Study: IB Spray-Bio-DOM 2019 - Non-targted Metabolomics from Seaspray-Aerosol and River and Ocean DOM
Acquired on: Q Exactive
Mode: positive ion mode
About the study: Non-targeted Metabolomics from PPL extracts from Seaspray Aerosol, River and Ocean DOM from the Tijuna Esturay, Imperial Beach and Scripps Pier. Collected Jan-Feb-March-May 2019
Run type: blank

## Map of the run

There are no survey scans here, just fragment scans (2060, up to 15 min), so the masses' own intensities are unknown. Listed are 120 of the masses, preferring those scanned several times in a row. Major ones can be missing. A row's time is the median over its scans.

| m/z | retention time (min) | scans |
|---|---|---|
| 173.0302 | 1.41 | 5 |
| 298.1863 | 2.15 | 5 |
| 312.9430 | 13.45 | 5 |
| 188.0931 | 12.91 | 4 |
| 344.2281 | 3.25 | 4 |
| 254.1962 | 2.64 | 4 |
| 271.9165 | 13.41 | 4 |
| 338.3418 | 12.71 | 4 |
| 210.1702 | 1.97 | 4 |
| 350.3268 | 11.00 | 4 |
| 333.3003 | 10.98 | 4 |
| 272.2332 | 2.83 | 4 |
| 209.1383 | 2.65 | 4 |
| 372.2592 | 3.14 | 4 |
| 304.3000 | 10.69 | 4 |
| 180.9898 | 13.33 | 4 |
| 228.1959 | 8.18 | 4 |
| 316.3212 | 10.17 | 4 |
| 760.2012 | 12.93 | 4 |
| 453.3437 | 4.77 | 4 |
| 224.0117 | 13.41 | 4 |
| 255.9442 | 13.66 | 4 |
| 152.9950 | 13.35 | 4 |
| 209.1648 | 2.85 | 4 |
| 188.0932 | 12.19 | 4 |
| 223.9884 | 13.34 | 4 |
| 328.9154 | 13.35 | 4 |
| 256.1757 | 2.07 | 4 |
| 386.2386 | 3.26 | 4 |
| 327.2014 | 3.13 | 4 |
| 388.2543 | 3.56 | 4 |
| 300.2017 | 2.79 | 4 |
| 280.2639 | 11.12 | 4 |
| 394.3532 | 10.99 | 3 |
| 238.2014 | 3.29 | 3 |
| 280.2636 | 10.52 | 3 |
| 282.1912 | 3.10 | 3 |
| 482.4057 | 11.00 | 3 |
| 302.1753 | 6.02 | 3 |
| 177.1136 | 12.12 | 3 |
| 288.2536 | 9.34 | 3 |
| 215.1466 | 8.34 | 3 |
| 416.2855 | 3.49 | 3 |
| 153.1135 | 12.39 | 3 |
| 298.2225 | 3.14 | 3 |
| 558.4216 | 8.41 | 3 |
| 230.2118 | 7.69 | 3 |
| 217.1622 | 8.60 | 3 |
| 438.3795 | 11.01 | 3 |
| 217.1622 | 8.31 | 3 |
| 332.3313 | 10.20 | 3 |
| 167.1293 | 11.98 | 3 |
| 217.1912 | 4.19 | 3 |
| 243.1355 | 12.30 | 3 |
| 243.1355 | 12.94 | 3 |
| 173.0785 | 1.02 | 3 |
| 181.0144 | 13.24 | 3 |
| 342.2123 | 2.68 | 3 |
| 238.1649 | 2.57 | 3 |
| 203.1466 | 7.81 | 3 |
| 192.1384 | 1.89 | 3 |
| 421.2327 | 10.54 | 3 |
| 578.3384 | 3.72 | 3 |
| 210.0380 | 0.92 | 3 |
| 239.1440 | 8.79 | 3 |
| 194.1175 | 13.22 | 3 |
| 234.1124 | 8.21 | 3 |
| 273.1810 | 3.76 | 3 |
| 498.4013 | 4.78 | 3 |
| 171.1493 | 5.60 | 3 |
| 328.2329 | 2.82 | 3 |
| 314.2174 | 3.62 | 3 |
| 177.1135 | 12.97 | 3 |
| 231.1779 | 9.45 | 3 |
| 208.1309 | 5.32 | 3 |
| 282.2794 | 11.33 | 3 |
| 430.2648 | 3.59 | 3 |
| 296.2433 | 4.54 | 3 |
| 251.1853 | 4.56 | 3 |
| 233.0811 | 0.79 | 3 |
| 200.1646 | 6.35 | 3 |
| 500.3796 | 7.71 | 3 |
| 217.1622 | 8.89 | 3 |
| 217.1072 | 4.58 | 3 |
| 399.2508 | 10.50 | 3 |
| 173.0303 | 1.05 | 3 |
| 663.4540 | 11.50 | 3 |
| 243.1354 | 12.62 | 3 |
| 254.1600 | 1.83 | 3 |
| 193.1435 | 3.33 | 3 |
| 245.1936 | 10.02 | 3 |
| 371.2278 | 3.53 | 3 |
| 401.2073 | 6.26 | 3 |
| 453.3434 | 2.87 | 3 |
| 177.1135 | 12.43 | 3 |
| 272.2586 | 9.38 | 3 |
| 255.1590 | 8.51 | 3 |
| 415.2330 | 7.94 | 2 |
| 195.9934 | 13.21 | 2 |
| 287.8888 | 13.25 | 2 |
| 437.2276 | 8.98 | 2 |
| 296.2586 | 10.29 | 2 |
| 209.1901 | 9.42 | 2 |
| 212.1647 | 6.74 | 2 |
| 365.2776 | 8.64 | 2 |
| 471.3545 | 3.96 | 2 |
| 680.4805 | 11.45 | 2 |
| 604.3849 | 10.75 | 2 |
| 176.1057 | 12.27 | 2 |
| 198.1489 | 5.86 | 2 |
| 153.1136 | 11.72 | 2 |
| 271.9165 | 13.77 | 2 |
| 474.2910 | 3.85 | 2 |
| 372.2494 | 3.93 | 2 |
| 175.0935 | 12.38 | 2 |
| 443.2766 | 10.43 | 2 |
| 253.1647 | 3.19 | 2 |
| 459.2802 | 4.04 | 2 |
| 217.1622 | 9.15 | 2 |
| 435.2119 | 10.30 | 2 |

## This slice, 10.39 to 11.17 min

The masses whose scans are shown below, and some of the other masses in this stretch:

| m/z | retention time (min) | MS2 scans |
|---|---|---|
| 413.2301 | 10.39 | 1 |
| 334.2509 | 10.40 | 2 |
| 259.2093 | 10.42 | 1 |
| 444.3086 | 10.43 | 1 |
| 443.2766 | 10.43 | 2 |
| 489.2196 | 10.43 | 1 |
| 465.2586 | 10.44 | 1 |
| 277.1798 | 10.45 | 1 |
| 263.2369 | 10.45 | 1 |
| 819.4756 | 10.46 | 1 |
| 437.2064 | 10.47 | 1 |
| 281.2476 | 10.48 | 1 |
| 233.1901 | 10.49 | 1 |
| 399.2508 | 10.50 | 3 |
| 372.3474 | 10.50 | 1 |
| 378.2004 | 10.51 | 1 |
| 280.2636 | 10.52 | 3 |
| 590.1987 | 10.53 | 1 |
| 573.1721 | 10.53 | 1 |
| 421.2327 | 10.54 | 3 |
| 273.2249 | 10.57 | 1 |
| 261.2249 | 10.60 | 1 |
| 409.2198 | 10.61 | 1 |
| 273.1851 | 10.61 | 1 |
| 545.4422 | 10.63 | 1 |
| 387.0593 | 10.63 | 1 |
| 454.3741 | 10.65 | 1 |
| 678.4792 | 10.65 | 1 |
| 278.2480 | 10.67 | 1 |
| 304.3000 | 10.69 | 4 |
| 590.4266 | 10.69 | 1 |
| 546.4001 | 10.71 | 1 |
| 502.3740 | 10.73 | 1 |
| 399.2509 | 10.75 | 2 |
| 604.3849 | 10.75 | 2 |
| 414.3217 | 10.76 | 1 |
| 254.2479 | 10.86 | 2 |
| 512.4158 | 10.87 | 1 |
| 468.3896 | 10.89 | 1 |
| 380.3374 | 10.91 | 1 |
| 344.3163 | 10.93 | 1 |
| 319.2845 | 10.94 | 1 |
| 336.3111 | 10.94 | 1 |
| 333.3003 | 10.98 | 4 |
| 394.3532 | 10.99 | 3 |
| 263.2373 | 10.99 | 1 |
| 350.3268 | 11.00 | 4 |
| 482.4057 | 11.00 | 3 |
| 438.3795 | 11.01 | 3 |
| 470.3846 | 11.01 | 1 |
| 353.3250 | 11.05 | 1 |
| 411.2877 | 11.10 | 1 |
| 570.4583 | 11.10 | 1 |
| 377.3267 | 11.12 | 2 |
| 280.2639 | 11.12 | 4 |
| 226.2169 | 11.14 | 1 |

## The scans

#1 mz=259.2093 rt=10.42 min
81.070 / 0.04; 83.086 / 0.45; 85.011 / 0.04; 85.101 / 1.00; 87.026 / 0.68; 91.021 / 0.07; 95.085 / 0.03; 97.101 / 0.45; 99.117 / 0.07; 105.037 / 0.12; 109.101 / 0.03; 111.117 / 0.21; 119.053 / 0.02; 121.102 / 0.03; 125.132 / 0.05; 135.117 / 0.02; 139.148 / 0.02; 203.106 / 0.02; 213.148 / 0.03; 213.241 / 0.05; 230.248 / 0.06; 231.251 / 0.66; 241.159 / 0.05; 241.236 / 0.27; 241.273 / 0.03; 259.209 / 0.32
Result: Small ions: 111.117 C8H15+, 99.117 C7H15+, 97.101 C7H13+, 85.101 C6H13+, 83.086 C6H11+.

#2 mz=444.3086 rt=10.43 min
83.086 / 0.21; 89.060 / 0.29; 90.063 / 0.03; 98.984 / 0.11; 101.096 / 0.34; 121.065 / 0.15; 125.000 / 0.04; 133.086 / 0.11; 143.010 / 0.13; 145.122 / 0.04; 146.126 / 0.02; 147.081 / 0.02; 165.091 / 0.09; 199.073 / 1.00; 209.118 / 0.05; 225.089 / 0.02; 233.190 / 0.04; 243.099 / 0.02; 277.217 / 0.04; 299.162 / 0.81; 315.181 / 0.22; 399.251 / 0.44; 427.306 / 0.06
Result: Mass differences fit C2H7N to 399.251. Tentative composition C20H47NO7P+.

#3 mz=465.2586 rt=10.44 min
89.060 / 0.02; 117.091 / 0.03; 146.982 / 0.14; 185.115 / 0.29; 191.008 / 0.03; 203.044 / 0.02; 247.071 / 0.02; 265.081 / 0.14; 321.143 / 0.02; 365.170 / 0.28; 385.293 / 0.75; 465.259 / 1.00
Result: Ion C20H43NaO8P+, likely [M+Na]+ of C20H43O8P; structure open. Class: Organic phosphoric acids and derivatives.
Chance of each structure for C20H43O8P [M+Na]+:
  0.17 CCCCOCCOCCOP(=O)(OCCOCCCC)OCCOCCCC (in silico)
  0.03 CCCCCCCCCCCCOCCOCCOCCOCCOP(=O)(O)O
  0.80 none of these

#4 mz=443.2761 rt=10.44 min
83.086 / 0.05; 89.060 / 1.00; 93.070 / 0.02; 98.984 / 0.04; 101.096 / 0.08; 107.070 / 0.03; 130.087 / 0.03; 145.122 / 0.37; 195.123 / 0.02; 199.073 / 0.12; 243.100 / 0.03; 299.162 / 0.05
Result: Comes out with scan 3, and the two masses fit one molecule, C20H43O8P, as [M+Na]+ there and [M+H]+ here. That would make the ion C20H44O8P+.
Chance of each structure for C20H43O8P [M+H]+:
  0.09 CCCCOCCOCCOP(=O)(OCCOCCCC)OCCOCCCC (in silico)
  0.08 CCCCOCCOCCOP(=O)(OCCCC)OCCOCCOCCCC (in silico)
  0.83 none of these

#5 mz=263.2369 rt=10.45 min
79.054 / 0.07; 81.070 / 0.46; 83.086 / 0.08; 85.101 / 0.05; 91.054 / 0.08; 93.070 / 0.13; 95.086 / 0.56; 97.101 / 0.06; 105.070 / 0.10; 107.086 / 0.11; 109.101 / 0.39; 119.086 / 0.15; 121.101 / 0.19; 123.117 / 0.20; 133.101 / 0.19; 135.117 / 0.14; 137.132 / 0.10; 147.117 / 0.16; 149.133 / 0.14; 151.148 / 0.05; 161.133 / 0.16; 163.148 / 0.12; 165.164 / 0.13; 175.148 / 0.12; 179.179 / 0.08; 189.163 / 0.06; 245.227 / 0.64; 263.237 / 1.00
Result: Ion formula C18H31O+; adduct and structure open. Class: Fatty Acyls.

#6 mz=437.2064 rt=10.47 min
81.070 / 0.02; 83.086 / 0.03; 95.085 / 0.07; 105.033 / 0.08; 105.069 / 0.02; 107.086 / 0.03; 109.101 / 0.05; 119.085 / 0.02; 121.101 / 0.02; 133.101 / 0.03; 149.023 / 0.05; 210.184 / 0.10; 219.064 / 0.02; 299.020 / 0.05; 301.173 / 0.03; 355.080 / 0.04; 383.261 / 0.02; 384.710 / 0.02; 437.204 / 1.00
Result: Small ions: 133.101 C10H13+, 109.101 C8H13+, 105.033 C7H5O+, 95.085 C7H11+, 83.086 C6H11+. Possible markers: 105.033 (benzoyl).

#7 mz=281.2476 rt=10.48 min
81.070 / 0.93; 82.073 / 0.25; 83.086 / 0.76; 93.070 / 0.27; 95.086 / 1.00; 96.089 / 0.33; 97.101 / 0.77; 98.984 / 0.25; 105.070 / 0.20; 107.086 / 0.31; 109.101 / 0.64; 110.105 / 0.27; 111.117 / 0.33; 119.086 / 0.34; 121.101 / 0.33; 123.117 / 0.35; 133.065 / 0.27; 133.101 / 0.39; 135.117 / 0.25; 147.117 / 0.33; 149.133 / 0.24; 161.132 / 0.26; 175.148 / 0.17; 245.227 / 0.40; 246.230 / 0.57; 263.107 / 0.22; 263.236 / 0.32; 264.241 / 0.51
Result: Ion formula C18H33O2+; adduct and structure open. Class: Fatty Acyls.

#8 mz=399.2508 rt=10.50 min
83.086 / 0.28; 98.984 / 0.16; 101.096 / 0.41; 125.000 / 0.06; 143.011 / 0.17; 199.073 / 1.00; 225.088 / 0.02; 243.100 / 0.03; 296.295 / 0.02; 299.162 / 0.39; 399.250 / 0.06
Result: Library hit: Tri(butoxyethyl)phosphate; C18H39O7P; [M+H]+; CCCCOCCOP(=O)(OCCOCCCC)OCCOCCCC. (Organic phosphoric acids and derivatives)

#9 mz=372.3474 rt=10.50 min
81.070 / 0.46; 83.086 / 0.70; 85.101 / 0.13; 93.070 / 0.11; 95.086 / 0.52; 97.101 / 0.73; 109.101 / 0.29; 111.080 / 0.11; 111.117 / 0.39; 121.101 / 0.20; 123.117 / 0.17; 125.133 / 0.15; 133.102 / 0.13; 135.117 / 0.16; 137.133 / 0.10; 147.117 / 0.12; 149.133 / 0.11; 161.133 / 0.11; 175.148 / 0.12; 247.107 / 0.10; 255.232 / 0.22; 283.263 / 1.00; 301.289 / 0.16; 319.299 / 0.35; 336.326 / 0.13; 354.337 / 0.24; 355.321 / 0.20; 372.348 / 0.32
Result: Ion formula C22H46NO3+; adduct and structure open.

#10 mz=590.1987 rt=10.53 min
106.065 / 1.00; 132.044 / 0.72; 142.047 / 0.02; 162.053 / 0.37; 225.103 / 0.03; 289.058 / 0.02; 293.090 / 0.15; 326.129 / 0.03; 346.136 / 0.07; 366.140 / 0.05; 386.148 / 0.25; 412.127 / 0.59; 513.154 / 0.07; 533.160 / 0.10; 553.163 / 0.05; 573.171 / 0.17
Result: Mass differences fit NH3 to 573.171. [M+NH4]+ of C29H22F6N4O2; a weak lead is O=C(Nc1ccc(Cc2ccc(NC(=O)Nc3ccccc3C(F)(F)F)cc2)cc1)Nc1ccccc1C(F)(F)F or something close to it. Class: Benzene and substituted derivatives.
Chance of each structure for C29H22F6N4O2 [M+NH4]+:
  0.34 O=C(Nc1ccc(Cc2ccc(NC(=O)Nc3ccccc3C(F)(F)F)cc2)cc1)Nc1ccccc1C(F)(F)F
  0.07 O=C(Nc1ccc(Cc2ccc(NC(=O)Nc3cccc(C(F)(F)F)c3)cc2)cc1)Nc1cccc(C(F)(F)F)c1
  0.59 none of these

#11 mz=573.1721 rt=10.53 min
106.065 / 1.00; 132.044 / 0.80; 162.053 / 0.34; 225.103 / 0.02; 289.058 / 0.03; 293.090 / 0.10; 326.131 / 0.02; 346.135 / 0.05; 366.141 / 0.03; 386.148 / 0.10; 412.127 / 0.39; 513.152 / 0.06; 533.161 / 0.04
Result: Appears at about the same time as scan 10, and together they fit one molecule, C29H22F6N4O2, as [M+NH4]+ there and [M+H]+ here. Tentatively O=C(Nc1ccc(Cc2ccc(NC(=O)Nc3ccccc3C(F)(F)F)cc2)cc1)Nc1ccccc1C(F)(F)F (C29H22F6N4O2, [M+H]+). Class: Benzene and substituted derivatives.
Chance of each structure for C29H22F6N4O2 [M+H]+:
  0.56 O=C(Nc1ccc(Cc2ccc(NC(=O)Nc3ccccc3C(F)(F)F)cc2)cc1)Nc1ccccc1C(F)(F)F
  0.11 O=C(Nc1ccc(Cc2ccc(NC(=O)Nc3cccc(C(F)(F)F)c3)cc2)cc1)Nc1cccc(C(F)(F)F)c1
  0.33 none of these

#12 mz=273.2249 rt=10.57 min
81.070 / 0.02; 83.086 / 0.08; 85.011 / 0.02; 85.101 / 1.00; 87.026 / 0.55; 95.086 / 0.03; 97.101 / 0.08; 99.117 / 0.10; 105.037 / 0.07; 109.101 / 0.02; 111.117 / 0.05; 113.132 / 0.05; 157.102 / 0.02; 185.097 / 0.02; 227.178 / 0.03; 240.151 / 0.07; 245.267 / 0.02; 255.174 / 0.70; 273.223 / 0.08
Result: Small ions: 99.117 C7H15+, 97.101 C7H13+, 85.101 C6H13+, 83.086 C6H11+.

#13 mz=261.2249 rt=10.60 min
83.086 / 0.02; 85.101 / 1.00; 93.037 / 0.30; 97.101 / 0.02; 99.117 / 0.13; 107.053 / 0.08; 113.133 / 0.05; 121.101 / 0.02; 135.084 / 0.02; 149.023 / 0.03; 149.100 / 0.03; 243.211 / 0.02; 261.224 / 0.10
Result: Ion C15H33OS+, likely [M+H]+ of C15H32OS; structure open.

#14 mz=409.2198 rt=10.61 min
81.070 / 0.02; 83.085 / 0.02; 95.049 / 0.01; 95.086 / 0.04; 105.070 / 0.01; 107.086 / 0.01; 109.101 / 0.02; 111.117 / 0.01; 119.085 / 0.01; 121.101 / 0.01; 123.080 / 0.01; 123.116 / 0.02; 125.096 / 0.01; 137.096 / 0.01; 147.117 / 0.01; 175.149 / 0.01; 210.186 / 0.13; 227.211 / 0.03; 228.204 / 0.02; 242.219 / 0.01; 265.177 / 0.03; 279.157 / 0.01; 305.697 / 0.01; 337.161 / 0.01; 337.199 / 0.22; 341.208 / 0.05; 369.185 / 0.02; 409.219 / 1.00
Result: Ion C20H34NaO7+, likely [M+Na]+ of C20H34O7; structure open.

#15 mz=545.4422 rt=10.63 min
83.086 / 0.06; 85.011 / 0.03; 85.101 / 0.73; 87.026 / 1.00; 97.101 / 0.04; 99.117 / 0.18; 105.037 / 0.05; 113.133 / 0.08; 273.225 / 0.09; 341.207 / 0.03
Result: Small ions: 113.133 C8H17+, 99.117 C7H15+, 85.101 C6H13+, 83.086 C6H11+. Tentative formulas, best first: C32H65O2S2+ 0.46.

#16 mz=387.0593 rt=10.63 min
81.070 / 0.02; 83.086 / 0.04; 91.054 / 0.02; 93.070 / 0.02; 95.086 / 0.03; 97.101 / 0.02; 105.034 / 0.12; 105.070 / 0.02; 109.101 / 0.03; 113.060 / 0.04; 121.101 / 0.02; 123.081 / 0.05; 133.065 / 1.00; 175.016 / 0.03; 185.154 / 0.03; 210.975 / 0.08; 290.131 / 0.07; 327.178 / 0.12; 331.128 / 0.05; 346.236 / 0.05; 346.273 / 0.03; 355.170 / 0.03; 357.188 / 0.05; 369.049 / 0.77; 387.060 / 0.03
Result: Mass differences fit H2O to 369.049. Tentative composition C20H20BrO3+.

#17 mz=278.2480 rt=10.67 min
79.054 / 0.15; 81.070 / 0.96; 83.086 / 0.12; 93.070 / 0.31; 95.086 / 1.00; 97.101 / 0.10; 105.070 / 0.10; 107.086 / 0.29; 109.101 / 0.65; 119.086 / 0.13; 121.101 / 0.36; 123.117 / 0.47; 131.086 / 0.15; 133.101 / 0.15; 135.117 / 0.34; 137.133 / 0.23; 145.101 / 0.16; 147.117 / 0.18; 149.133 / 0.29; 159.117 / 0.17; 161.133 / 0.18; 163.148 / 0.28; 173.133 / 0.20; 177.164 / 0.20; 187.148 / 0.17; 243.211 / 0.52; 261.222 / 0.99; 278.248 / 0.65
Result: Ion formula C18H32NO+; adduct and structure open.

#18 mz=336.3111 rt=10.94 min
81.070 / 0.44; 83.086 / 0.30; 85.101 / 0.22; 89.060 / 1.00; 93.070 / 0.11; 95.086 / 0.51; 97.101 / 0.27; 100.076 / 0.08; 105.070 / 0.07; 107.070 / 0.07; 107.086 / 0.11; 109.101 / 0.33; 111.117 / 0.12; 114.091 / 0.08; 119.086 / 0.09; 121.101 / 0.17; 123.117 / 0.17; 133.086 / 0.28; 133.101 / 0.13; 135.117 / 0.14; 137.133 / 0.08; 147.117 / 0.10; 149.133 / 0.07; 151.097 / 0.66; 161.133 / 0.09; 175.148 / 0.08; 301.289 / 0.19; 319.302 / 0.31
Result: Triethylene Glycol Monododecyl Ether, CCCCCCCCCCCCOCCOCCOCCO or a close isomer (C18H38O4, [M+NH4]+).
Chance of each structure for C18H38O4 [M+NH4]+:
  0.39 Triethylene Glycol Monododecyl Ether, CCCCCCCCCCCCOCCOCCOCCO
  0.03 2-[2-[2-(3-methylundecoxy)ethoxy]ethoxy]ethanol, CCCCCCCCC(C)CCOCCOCCOCCO
  0.58 none of these

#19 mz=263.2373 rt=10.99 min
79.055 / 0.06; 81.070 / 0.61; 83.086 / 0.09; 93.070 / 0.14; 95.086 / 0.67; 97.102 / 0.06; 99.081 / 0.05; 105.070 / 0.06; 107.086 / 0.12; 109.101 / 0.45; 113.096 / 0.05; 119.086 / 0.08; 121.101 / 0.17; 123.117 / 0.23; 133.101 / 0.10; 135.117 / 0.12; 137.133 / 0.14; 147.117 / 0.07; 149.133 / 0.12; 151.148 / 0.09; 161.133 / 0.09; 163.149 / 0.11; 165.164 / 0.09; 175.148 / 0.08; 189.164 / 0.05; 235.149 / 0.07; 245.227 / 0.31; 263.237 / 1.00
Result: Ion formula C18H31O+; adduct and structure open. Class: Fatty Acyls.

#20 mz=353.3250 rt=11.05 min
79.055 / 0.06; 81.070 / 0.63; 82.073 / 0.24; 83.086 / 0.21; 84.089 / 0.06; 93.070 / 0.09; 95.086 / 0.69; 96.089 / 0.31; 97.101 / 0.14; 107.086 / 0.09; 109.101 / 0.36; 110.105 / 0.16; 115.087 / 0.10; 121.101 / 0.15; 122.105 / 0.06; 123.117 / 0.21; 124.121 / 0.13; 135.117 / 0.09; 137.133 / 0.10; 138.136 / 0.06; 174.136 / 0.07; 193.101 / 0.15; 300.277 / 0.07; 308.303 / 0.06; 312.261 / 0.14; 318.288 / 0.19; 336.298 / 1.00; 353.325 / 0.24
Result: Mass differences fit NH3 to 336.298, H2O + NH3 to 318.288. Small ions: 123.117 C9H15+, 109.101 C8H13+, 95.086 C7H11+, 83.086 C6H11+, 81.070 C6H9+. Tentative formulas, best first: C18H42N4NaO+ 0.57. If right, neutral C18H42N4O, [M+Na]+.

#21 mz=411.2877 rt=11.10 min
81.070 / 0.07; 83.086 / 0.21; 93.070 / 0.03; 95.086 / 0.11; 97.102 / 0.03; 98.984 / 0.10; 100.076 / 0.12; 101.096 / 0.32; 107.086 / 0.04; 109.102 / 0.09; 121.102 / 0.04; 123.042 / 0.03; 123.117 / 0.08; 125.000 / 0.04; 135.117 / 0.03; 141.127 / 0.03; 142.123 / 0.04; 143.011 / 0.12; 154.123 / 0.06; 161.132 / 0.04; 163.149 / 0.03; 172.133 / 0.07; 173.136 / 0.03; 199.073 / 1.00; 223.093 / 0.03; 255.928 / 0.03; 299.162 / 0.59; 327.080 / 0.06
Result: Small ions: 109.102 C8H13+, 101.096 C6H13O+, 100.076 C5H10NO+, 95.086 C7H11+, 83.086 C6H11+.

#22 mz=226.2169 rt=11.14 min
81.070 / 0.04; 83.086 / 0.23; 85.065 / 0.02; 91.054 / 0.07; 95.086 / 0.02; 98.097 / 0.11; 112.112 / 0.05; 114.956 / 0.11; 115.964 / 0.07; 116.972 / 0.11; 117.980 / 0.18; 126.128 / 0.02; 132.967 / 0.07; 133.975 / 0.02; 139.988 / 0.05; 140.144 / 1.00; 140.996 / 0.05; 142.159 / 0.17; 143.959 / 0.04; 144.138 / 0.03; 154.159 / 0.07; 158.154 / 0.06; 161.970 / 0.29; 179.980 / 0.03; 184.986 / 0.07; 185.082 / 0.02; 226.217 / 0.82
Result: Ion C14H28NO+, likely [M+H]+ of C14H27NO; structure open.

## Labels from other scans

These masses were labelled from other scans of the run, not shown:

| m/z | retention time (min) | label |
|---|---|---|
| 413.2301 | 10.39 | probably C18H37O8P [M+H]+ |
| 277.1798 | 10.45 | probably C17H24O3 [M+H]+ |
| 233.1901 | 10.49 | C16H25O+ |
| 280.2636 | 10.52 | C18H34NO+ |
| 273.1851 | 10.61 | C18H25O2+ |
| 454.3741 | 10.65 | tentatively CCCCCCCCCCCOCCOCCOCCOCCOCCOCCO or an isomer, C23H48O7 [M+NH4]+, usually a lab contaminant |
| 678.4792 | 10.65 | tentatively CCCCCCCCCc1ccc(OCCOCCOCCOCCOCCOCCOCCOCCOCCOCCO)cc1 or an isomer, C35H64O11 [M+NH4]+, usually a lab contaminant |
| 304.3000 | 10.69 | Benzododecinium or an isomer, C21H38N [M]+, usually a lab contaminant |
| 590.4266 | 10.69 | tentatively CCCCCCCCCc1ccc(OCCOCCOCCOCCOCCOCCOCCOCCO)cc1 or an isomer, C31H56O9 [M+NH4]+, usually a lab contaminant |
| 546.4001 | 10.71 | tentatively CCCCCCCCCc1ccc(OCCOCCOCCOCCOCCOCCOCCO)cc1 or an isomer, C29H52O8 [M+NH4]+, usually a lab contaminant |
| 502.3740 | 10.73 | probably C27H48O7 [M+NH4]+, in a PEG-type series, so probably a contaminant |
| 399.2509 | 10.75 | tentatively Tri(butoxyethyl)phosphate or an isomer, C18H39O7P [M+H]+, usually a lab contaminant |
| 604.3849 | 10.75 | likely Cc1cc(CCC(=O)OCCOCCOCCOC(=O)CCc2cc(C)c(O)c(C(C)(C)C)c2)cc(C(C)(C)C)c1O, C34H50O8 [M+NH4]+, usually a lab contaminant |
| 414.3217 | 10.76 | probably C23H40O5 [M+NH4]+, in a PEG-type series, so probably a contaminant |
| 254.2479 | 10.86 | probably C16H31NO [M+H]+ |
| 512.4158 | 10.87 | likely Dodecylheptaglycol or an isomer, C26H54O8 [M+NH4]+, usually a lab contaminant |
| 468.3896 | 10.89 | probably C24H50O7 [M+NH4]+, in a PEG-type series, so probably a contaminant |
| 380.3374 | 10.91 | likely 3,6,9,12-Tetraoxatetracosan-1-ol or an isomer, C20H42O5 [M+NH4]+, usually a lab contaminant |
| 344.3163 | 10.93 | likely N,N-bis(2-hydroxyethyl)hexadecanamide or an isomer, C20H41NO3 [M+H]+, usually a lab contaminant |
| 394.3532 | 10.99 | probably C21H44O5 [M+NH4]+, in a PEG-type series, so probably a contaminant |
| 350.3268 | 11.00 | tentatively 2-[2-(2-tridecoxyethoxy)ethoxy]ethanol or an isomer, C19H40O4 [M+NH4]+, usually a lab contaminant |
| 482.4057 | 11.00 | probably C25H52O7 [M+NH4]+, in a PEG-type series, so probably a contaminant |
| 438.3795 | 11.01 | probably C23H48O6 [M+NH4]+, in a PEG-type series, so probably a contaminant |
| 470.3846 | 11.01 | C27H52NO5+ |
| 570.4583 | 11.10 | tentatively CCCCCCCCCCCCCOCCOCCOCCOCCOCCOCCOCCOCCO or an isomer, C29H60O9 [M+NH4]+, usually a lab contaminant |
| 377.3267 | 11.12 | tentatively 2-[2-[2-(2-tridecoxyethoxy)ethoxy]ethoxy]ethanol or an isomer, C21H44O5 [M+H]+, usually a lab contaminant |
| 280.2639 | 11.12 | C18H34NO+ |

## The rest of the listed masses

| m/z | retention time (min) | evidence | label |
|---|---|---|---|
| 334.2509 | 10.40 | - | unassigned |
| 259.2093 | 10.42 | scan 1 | unassigned |
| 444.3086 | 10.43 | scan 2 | tentatively C20H47NO7P+ |
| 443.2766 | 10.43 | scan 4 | probably C20H43O8P [M+H]+ |
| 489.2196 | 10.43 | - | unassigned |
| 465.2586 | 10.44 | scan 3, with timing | probably [M+Na]+ of the molecule that gives 443.2766 (C20H43O8P) |
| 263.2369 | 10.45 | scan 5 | C18H31O+ |
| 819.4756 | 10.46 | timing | probably [2M+Na]+ of the molecule that gives 399.2508 (putatively Tri(butoxyethyl)phosphate), usually a lab contaminant |
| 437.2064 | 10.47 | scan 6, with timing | probably [M+K]+ of the molecule that gives 399.2508 (putatively Tri(butoxyethyl)phosphate), usually a lab contaminant |
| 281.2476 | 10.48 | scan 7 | C18H33O2+ |
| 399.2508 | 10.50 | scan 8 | putatively Tri(butoxyethyl)phosphate, C18H39O7P [M+H]+, usually a lab contaminant |
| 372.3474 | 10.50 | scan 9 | C22H46NO3+ |
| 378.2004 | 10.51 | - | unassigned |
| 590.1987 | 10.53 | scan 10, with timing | probably [M+NH4]+ of the molecule that gives 573.1721 (C29H22F6N4O2) |
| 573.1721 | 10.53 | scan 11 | tentatively O=C(Nc1ccc(Cc2ccc(NC(=O)Nc3ccccc3C(F)(F)F)cc2)cc1)Nc1ccccc1C(F)(F)F, C29H22F6N4O2 [M+H]+ |
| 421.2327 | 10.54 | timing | probably [M+Na]+ of the molecule that gives 399.2508 (putatively Tri(butoxyethyl)phosphate), usually a lab contaminant |
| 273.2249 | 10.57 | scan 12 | unassigned |
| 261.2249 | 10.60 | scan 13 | probably C15H32OS [M+H]+ |
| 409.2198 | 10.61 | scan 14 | probably C20H34O7 [M+Na]+ |
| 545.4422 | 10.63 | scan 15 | unassigned |
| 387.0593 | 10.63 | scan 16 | tentatively C20H20BrO3+ |
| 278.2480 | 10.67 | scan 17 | C18H32NO+ |
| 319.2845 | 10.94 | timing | probably [M+H]+ of the molecule that gives 336.3111 (Triethylene Glycol Monododecyl Ether or an isomer), usually a lab contaminant |
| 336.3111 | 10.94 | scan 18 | Triethylene Glycol Monododecyl Ether or an isomer, C18H38O4 [M+NH4]+, usually a lab contaminant |
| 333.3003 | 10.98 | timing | probably [M+H]+ of the molecule that gives 350.3268 (tentatively 2-[2-(2-tridecoxyethoxy)ethoxy]ethanol or an isomer), usually a lab contaminant |
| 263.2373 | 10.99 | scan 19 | C18H31O+ |
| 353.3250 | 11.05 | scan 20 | unassigned |
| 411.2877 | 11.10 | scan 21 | unassigned |
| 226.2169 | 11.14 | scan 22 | probably C14H27NO [M+H]+ |

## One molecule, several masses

- At 10.43 min, 2 masses probably come from one molecule, C20H43O8P: 443.2766 [M+H]+ and 465.2586 [M+Na]+.
- At 10.50 min, 4 masses probably come from one molecule, putatively Tri(butoxyethyl)phosphate (C18H39O7P), usually a lab contaminant: 399.2508 [M+H]+, 421.2327 [M+Na]+, 437.2064 [M+K]+ and 819.4756 [2M+Na]+.
- At 10.53 min, 2 masses probably come from one molecule, tentatively O=C(Nc1ccc(Cc2ccc(NC(=O)Nc3ccccc3C(F)(F)F)cc2)cc1)Nc1ccccc1C(F)(F)F (C29H22F6N4O2): 573.1721 [M+H]+ and 590.1987 [M+NH4]+.
- At 10.94 min, 2 masses probably come from one molecule, Triethylene Glycol Monododecyl Ether or an isomer (C18H38O4), usually a lab contaminant: 336.3111 [M+NH4]+ and 319.2845 [M+H]+.
- At 11.00 min, 2 masses probably come from one molecule, tentatively 2-[2-(2-tridecoxyethoxy)ethoxy]ethanol or an isomer (C19H40O4), usually a lab contaminant: 350.3268 [M+NH4]+ and 333.3003 [M+H]+.